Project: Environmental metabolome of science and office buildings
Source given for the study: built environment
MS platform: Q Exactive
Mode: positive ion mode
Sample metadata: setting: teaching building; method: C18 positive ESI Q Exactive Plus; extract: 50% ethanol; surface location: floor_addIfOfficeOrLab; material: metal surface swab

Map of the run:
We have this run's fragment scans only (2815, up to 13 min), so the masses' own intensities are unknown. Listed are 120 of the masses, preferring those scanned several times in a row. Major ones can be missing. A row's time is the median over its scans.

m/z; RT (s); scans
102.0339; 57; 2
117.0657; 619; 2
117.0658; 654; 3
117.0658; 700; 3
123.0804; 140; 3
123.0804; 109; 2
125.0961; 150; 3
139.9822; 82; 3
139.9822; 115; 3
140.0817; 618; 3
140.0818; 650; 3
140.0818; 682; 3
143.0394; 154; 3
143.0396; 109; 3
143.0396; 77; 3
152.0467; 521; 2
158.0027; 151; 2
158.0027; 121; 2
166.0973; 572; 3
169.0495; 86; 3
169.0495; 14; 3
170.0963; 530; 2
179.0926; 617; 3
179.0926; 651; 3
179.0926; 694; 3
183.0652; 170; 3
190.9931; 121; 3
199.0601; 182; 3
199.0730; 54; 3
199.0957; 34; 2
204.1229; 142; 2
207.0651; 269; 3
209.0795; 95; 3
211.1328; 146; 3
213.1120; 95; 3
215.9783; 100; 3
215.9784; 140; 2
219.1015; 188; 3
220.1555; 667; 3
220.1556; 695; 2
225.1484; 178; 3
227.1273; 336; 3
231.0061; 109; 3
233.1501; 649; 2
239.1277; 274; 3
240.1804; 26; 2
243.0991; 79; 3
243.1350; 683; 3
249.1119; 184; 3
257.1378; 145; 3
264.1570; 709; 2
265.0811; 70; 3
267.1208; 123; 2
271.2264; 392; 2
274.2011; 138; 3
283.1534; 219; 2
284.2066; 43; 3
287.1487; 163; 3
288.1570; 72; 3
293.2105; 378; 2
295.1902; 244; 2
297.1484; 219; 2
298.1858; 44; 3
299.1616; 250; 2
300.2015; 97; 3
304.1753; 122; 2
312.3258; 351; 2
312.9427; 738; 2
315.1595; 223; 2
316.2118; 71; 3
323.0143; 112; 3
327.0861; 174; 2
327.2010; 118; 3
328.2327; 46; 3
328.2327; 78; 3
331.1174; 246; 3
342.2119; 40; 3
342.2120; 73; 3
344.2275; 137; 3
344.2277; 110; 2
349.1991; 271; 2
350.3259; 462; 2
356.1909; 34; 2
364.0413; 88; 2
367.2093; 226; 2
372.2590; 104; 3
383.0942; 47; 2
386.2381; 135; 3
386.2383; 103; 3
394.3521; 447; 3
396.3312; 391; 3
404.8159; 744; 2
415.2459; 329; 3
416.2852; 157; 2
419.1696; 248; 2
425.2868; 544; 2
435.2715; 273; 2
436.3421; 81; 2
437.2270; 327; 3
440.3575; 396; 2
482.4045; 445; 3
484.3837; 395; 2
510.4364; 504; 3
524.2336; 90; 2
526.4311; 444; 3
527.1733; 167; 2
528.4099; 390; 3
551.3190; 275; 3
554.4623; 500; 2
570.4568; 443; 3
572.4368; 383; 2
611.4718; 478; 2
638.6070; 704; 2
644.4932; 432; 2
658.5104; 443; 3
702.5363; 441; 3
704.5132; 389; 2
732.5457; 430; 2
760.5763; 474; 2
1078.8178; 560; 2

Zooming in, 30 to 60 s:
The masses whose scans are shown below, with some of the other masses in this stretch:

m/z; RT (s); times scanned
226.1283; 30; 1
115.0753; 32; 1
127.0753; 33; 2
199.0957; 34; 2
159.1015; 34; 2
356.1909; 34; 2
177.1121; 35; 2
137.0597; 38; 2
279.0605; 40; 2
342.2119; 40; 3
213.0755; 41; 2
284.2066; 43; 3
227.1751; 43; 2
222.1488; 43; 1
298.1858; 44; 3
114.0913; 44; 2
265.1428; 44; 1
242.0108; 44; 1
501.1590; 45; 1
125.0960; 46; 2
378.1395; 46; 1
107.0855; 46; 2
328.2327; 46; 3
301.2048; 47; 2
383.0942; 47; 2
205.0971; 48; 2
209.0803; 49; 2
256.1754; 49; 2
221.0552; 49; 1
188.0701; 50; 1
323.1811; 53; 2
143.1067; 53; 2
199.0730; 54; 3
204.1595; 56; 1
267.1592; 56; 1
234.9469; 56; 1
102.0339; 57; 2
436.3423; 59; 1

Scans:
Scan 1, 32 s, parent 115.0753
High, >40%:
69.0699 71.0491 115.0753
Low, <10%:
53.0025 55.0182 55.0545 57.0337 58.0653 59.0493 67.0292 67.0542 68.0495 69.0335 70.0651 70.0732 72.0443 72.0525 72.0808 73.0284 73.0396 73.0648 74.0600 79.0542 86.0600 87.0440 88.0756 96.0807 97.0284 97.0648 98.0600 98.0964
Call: Neutral losses: H2O to 97.0648, 2 H2O to 79.0542, C2H2O to 73.0648, CH2O2 to 69.0699. Small ions: 97.0648 C6H9O+, 87.0440 C4H7O2+, 73.0648 C4H9O+, 71.0491 C4H7O+, 70.0651 C4H8N+, 69.0699 C5H9+, 69.0335 C4H5O+, 59.0493 C3H7O+, 55.0545 C4H7+, 55.0182 C3H3O+. Often a marker: 70.0651 (proline immonium); isomers are possible. No formula scored well. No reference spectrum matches.

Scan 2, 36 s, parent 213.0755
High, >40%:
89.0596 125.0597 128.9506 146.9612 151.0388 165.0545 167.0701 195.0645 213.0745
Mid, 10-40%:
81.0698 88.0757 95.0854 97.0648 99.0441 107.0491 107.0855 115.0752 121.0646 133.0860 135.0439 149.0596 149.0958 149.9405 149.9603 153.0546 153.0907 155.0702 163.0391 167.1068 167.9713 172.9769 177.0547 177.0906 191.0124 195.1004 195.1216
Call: C10H13O5+; most likely C10H12O5 as [M+H]+. No structure assigned. Confidence 0.98.
Annotated peaks:
81.0698: C6H9+
89.0596: C4H9O2+
95.0854: C7H11+
97.0648: C6H9O+
99.0441: C5H7O2+
107.0491: C7H7O+
107.0855: C8H11+
115.0752: C6H11O2+ loss of C4H2O3
121.0646: C8H9O+ loss of C2H4O4
125.0597: C7H9O2+ loss of C3H4O3
135.0439: C8H7O2+ loss of C2H6O3
149.0596: C9H9O2+ loss of CH2O2 + H2O
151.0388: C8H7O3+ loss of C2H6O2
153.0546: C8H9O3+ loss of C2H4O2
155.0702: C8H11O3+ loss of C2H2O2
163.0391: C9H7O3+
165.0545: C9H9O3+ loss of CH4O2
167.0701: C9H11O3+ loss of CH2O2
177.0547: C10H9O3+ loss of 2 H2O
195.0645: C10H11O4+ loss of H2O
213.0745: precursor

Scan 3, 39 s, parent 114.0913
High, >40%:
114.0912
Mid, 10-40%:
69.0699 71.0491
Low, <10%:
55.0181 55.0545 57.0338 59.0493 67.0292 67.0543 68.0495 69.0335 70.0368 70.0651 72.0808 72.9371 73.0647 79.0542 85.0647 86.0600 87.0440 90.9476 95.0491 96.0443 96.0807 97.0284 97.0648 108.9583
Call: Composition C6H12NO+; not identified further. Possibly formed in the source. Confidence 1.00.
Annotated peaks:
55.0181: C3H3O+ loss of C3H9N
55.0545: C4H7+ loss of C2H5NO
57.0338: C3H5O+ loss of C3H7N
67.0543: C5H7+ loss of CH5NO
68.0495: C4H6N+ loss of C2H6O
69.0335: C4H5O+ loss of C2H7N
69.0699: C5H9+ loss of CH3NO
70.0651: C4H8N+ loss of C2H4O
71.0491: C4H7O+ loss of C2H5N
73.0647: C4H9O+ loss of C2H3N
79.0542: C6H7+ loss of H2O + NH3
85.0647: C5H9O+ loss of CH3N
86.0600: C4H8NO+ loss of C2H4
96.0807: C6H10N+ loss of H2O
97.0648: C6H9O+ loss of NH3
114.0912: precursor

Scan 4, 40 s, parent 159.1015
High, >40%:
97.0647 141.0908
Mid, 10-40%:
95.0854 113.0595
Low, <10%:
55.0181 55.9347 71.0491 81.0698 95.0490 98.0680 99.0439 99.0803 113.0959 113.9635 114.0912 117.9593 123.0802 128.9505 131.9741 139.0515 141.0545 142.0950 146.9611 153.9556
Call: C8H15O3+; most likely C8H14O3 as [M+H]+. No structure assigned. Confidence 0.92.
Annotated peaks:
71.0491: C4H7O+ loss of C4H8O2
81.0698: C6H9+ loss of C2H6O3
95.0854: C7H11+ loss of CH2O2 + H2O
97.0647: C6H9O+ loss of C2H6O2
99.0439: C5H7O2+ loss of C3H8O
99.0803: C6H11O+ loss of C2H4O2
113.0595: C6H9O2+ loss of C2H6O
123.0802: C8H11O+ loss of 2 H2O
141.0908: C8H13O2+ loss of H2O

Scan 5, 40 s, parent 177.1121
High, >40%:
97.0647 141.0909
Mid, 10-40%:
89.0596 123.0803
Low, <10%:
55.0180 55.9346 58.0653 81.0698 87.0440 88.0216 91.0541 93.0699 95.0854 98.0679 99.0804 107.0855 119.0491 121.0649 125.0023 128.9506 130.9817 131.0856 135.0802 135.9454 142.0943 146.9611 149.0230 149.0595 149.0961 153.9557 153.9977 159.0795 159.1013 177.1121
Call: C8H17O4+; most likely C8H16O4 as [M+H]+. No structure assigned. Confidence 0.94.
Annotated peaks:
81.0698: C6H9+
89.0596: C4H9O2+ loss of C4H8O2
95.0854: C7H11+
97.0647: C6H9O+
99.0804: C6H11O+ loss of C2H6O3
123.0803: C8H11O+ loss of 3 H2O
141.0909: C8H13O2+ loss of 2 H2O
177.1121: precursor
Candidates for C8H16O4 [M+H]+, with the chance of each:
CC(O)C1(O)CCC(O)OC1C (in silico), p=0.18
2,3-Dihydropyrenophorolic acid, CC(O)CCC(O)CCC(=O)O, p=0.04
none of these, p=0.78

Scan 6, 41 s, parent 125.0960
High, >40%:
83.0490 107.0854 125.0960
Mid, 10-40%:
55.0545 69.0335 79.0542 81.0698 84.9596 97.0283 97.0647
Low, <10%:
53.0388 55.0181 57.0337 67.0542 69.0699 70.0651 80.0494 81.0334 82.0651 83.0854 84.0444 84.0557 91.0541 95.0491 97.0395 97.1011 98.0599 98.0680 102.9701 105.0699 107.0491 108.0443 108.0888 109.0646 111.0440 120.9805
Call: Composition C8H13O+; not identified further. Possibly formed in the source. Confidence 1.00.
Annotated peaks:
55.0181: C3H3O+ loss of C5H10
55.0545: C4H7+ loss of C4H6O
67.0542: C5H7+ loss of C3H6O
69.0335: C4H5O+ loss of C4H8
69.0699: C5H9+ loss of C3H4O
79.0542: C6H7+ loss of C2H6O
81.0334: C5H5O+ loss of C3H8
81.0698: C6H9+ loss of C2H4O
83.0490: C5H7O+ loss of C3H6
83.0854: C6H11+ loss of C2H2O
91.0541: C7H7+
97.0647: C6H9O+ loss of C2H4
97.1011: C7H13+ loss of CO
107.0854: C8H11+ loss of H2O
109.0646: C7H9O+ loss of CH4
125.0960: precursor

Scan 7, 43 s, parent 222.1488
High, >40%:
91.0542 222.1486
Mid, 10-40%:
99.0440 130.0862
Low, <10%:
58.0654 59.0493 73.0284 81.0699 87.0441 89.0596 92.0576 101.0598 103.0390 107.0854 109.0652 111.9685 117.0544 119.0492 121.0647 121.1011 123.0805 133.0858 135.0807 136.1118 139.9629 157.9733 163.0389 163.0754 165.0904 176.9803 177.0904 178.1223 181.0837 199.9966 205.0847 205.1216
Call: Composition C13H20NO2+; not identified further. Confidence 0.98.
Annotated peaks:
58.0654: C3H8N+
73.0284: C3H5O2+
87.0441: C4H7O2+
91.0542: C7H7+
99.0440: C5H7O2+
119.0492: C8H7O+
130.0862: C6H12NO2+ loss of C7H8
136.1118: C9H14N+ loss of C4H6O2
177.0904: C11H13O2+ loss of C2H7N
178.1223: C11H16NO+ loss of C2H4O
222.1486: precursor

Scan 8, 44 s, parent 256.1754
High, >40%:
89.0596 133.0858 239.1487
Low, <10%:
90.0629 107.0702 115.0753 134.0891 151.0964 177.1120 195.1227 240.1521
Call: C10H22O6, seen as [M+NH4]+; assigned to pentaethylene glycol, OCCOCCOCCOCCOCCO. Confidence 0.91. Likely class: Organooxygen compounds.
Annotated peaks:
89.0596: C4H9O2+ (piece *CCOCCO)
115.0753: C6H11O2+
133.0858: C6H13O3+ (piece *CCOCCOCCO)
151.0964: C6H15O4+ (piece *OCCOCCOCCO)
177.1120: C8H17O4+ (piece *CCOCCOCCOCCO)
195.1227: C8H19O5+ (piece *OCCOCCOCCOCCO)
239.1487: C10H23O6+ loss of NH3
Candidates for C10H22O6 [M+NH4]+, with the chance of each:
pentaethylene glycol, OCCOCCOCCOCCOCCO, p=0.91
none of these, p=0.09

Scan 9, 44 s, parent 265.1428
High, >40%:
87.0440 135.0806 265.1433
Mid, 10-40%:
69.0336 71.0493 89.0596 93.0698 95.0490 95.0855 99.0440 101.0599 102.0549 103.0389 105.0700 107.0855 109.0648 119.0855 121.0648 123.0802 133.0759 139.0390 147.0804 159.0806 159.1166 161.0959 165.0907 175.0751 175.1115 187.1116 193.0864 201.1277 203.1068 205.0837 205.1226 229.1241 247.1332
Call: C15H21O4+; most likely C15H20O4 as [M+H]+. No structure assigned. Confidence 0.92.
Annotated peaks:
69.0336: C4H5O+
71.0493: C4H7O+
87.0440: C4H7O2+
93.0698: C7H9+
95.0490: C6H7O+
95.0855: C7H11+
99.0440: C5H7O2+
101.0599: C5H9O2+
103.0389: C4H7O3+
105.0700: C8H9+
107.0855: C8H11+
109.0648: C7H9O+
119.0855: C9H11+
121.0648: C8H9O+
123.0802: C8H11O+
135.0806: C9H11O+
139.0390: C7H7O3+
147.0804: C10H11O+
159.0806: C11H11O+
159.1166: C12H15+
161.0959: C11H13O+
165.0907: C10H13O2+
175.0751: C11H11O2+ loss of C4H10O2
175.1115: C12H15O+ loss of C3H6O3
187.1116: C13H15O+ loss of C2H6O3
193.0864: C11H13O3+ loss of C4H8O
201.1277: C14H17O+ loss of CH2O2 + H2O
203.1068: C13H15O2+ loss of C2H6O2
205.1226: C13H17O2+ loss of C2H4O2
247.1332: C15H19O3+ loss of H2O
265.1433: precursor

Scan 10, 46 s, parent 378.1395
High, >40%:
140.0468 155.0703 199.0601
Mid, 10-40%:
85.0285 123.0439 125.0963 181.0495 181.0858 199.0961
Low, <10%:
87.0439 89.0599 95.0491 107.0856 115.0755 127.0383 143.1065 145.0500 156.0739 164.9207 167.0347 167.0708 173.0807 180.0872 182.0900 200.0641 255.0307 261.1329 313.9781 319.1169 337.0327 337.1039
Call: Glucosyringic acid, COc1cc(C(=O)O)cc(OC)c1OC1OC(CO)C(O)C(O)C1O or a close isomer (C15H20O10, [M+NH4]+). Confidence 0.93. Likely class: Tannins.
Annotated peaks:
85.0285: C4H5O2+
123.0439: C7H7O2+
125.0963: C8H13O+
140.0468: C7H8O3+•
155.0703: C8H11O3+
180.0872: C6H14NO5+
181.0495: C9H9O4+
181.0858: C10H13O3+
199.0601: C9H11O5+
199.0961: C10H15O4+
Candidates for C15H20O10 [M+NH4]+, with the chance of each:
Glucosyringic acid, COc1cc(C(=O)O)cc(OC)c1OC1OC(CO)C(O)C(O)C1O, p=0.35
Benzoic acid + 1O, 2MeO, O-Hex, COc1cc(C(=O)OC2OC(CO)C(O)C(O)C2O)cc(OC)c1O, p=0.18
none of these, p=0.47

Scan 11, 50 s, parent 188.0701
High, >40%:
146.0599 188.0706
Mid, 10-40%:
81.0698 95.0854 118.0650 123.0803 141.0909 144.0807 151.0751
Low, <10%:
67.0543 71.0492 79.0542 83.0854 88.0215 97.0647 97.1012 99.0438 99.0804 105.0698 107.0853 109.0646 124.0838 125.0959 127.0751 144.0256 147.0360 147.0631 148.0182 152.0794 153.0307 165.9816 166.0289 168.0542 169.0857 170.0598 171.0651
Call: Composition C11H10NO2+; not identified further. Confidence 0.98.
Annotated peaks:
67.0543: C5H7+
79.0542: C6H7+
105.0698: C8H9+ loss of C3HNO2
118.0650: C8H8N+ loss of C3H2O2
144.0807: C10H10N+ loss of CO2
146.0599: C9H8NO+ loss of C2H2O
170.0598: C11H8NO+ loss of H2O
188.0706: precursor

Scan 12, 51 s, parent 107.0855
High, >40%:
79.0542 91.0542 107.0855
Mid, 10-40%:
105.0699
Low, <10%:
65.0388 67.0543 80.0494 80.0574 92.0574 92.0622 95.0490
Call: Composition C8H11+; not identified further. Possibly formed in the source. Confidence 1.00.
Annotated peaks:
65.0388: C5H5+ loss of C3H6
67.0543: C5H7+ loss of C3H4
79.0542: C6H7+ loss of C2H4
91.0542: C7H7+ loss of CH4
107.0855: precursor

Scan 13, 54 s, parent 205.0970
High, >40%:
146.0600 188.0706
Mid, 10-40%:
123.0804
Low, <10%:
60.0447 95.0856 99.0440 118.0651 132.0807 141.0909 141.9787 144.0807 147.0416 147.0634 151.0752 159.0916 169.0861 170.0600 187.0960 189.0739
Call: Formula C11H12N2O2, ion [M+H]+. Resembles Tryptophan (NC(Cc1c[nH]c2ccccc12)C(=O)O) but not peak for peak; possibly an isomer. Alternative with the same formula: O=C(O)CNCc1c[nH]c2ccccc12. Belongs to Organoheterocyclic compounds > Indoles and derivatives.
Annotated peaks:
118.0651: C8H8N+ loss of C3H5NO2
132.0807: C9H10N+ loss of C2H3NO2
144.0807: C10H10N+ loss of CH3NO2
146.0600: C9H8NO+ loss of C2H5NO
159.0916: C10H11N2+ loss of CH2O2
170.0600: C11H8NO+ loss of H2O + NH3
188.0706: C11H10NO2+ loss of NH3

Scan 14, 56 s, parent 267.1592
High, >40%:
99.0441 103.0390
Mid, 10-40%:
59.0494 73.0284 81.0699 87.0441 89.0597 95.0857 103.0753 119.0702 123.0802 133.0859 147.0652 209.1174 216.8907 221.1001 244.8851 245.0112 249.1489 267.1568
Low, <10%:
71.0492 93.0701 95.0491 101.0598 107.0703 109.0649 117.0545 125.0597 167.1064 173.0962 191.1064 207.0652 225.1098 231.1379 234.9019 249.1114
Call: C15H23O4+; most likely C15H22O4 as [M+H]+. No structure assigned. Confidence 0.92.
Annotated peaks:
59.0494: C3H7O+
71.0492: C4H7O+
73.0284: C3H5O2+
81.0699: C6H9+
87.0441: C4H7O2+
93.0701: C7H9+
95.0491: C6H7O+
95.0857: C7H11+
99.0441: C5H7O2+
101.0598: C5H9O2+
103.0390: C4H7O3+
103.0753: C5H11O2+
107.0703: C4H11O3+
109.0649: C7H9O+
117.0545: C5H9O3+
119.0702: C5H11O3+
123.0802: C8H11O+
125.0597: C7H9O2+
147.0652: C6H11O4+
167.1064: C10H15O2+
173.0962: C12H13O+
191.1064: C12H15O2+ loss of C3H8O2
209.1174: C12H17O3+ loss of C3H6O
231.1379: C15H19O2+ loss of 2 H2O
249.1489: C15H21O3+ loss of H2O
267.1568: precursor

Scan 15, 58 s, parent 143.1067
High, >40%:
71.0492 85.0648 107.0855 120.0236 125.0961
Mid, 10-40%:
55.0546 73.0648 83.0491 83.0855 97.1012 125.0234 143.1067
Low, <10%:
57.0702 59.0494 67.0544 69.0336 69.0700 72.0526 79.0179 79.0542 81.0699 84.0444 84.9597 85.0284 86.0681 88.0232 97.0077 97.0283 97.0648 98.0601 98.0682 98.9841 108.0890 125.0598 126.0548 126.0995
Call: Composition C8H15O2+; not identified further. Confidence 1.00.
Annotated peaks:
55.0546: C4H7+ loss of C4H8O2
57.0702: C4H9+ loss of C4H6O2
67.0544: C5H7+ loss of C3H8O2
69.0336: C4H5O+ loss of C4H10O
69.0700: C5H9+ loss of C3H6O2
71.0492: C4H7O+ loss of C4H8O
73.0648: C4H9O+ loss of C4H6O
81.0699: C6H9+ loss of C2H6O2
83.0491: C5H7O+ loss of C3H8O
83.0855: C6H11+ loss of C2H4O2
85.0648: C5H9O+ loss of C3H6O
97.0648: C6H9O+ loss of C2H6O
97.1012: C7H13+ loss of CH2O2
107.0855: C8H11+ loss of 2 H2O
125.0961: C8H13O+ loss of H2O
143.1067: precursor

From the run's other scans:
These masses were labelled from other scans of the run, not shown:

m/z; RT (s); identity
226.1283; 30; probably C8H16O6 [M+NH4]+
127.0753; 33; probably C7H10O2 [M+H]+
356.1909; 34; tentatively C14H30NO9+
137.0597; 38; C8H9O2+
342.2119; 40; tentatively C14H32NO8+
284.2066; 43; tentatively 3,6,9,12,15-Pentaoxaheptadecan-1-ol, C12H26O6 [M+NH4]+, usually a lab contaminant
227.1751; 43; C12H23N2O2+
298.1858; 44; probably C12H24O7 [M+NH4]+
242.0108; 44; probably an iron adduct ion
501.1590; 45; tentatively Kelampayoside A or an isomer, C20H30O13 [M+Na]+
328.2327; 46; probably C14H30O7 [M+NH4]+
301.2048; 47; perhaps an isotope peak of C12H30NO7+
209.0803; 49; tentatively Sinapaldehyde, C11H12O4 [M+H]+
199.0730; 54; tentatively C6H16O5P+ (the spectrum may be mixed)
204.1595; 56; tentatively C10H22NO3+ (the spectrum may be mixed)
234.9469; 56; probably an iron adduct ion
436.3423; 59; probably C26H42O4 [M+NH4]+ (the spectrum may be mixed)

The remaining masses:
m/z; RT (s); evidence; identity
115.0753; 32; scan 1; unassigned
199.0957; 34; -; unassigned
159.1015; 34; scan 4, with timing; probably [M+H-H2O]+ of the molecule that gives 177.1121 (C8H16O4)
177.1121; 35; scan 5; probably C8H16O4 [M+H]+
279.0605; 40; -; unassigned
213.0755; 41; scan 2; probably C10H12O5 [M+H]+
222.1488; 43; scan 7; C13H20NO2+
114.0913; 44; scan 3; C6H12NO+
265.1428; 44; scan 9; probably C15H20O4 [M+H]+
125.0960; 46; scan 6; C8H13O+
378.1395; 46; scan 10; Glucosyringic acid or an isomer, C15H20O10 [M+NH4]+
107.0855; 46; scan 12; C8H11+
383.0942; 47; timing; probably [M+Na]+ of the molecule that gives 378.1395 (Glucosyringic acid or an isomer)
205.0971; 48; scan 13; tentatively Tryptophan or an isomer, C11H12N2O2 [M+H]+
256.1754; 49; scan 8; pentaethylene glycol, C10H22O6 [M+NH4]+, usually a lab contaminant
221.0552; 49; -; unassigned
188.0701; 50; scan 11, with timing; probably [M+H-NH3]+ of the molecule that gives 205.0971 (tentatively Tryptophan or an isomer)
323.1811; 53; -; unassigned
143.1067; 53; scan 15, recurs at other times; C8H15O2+ (perhaps background, or a peak's tail)
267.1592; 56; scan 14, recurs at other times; probably C15H22O4 [M+H]+ (perhaps background, or a peak's tail)
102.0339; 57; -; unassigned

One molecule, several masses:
- At 35 s, 2 masses probably come from one molecule, C8H16O4: 177.1121 [M+H]+ and 159.1015 [M+H-H2O]+.
- At 46 s, 2 masses probably come from one molecule, Glucosyringic acid or an isomer (C15H20O10): 378.1395 [M+NH4]+ and 383.0942 [M+Na]+.
- At 48 s, 2 masses probably come from one molecule, tentatively Tryptophan or an isomer (C11H12N2O2): 205.0971 [M+H]+ and 188.0701 [M+H-NH3]+.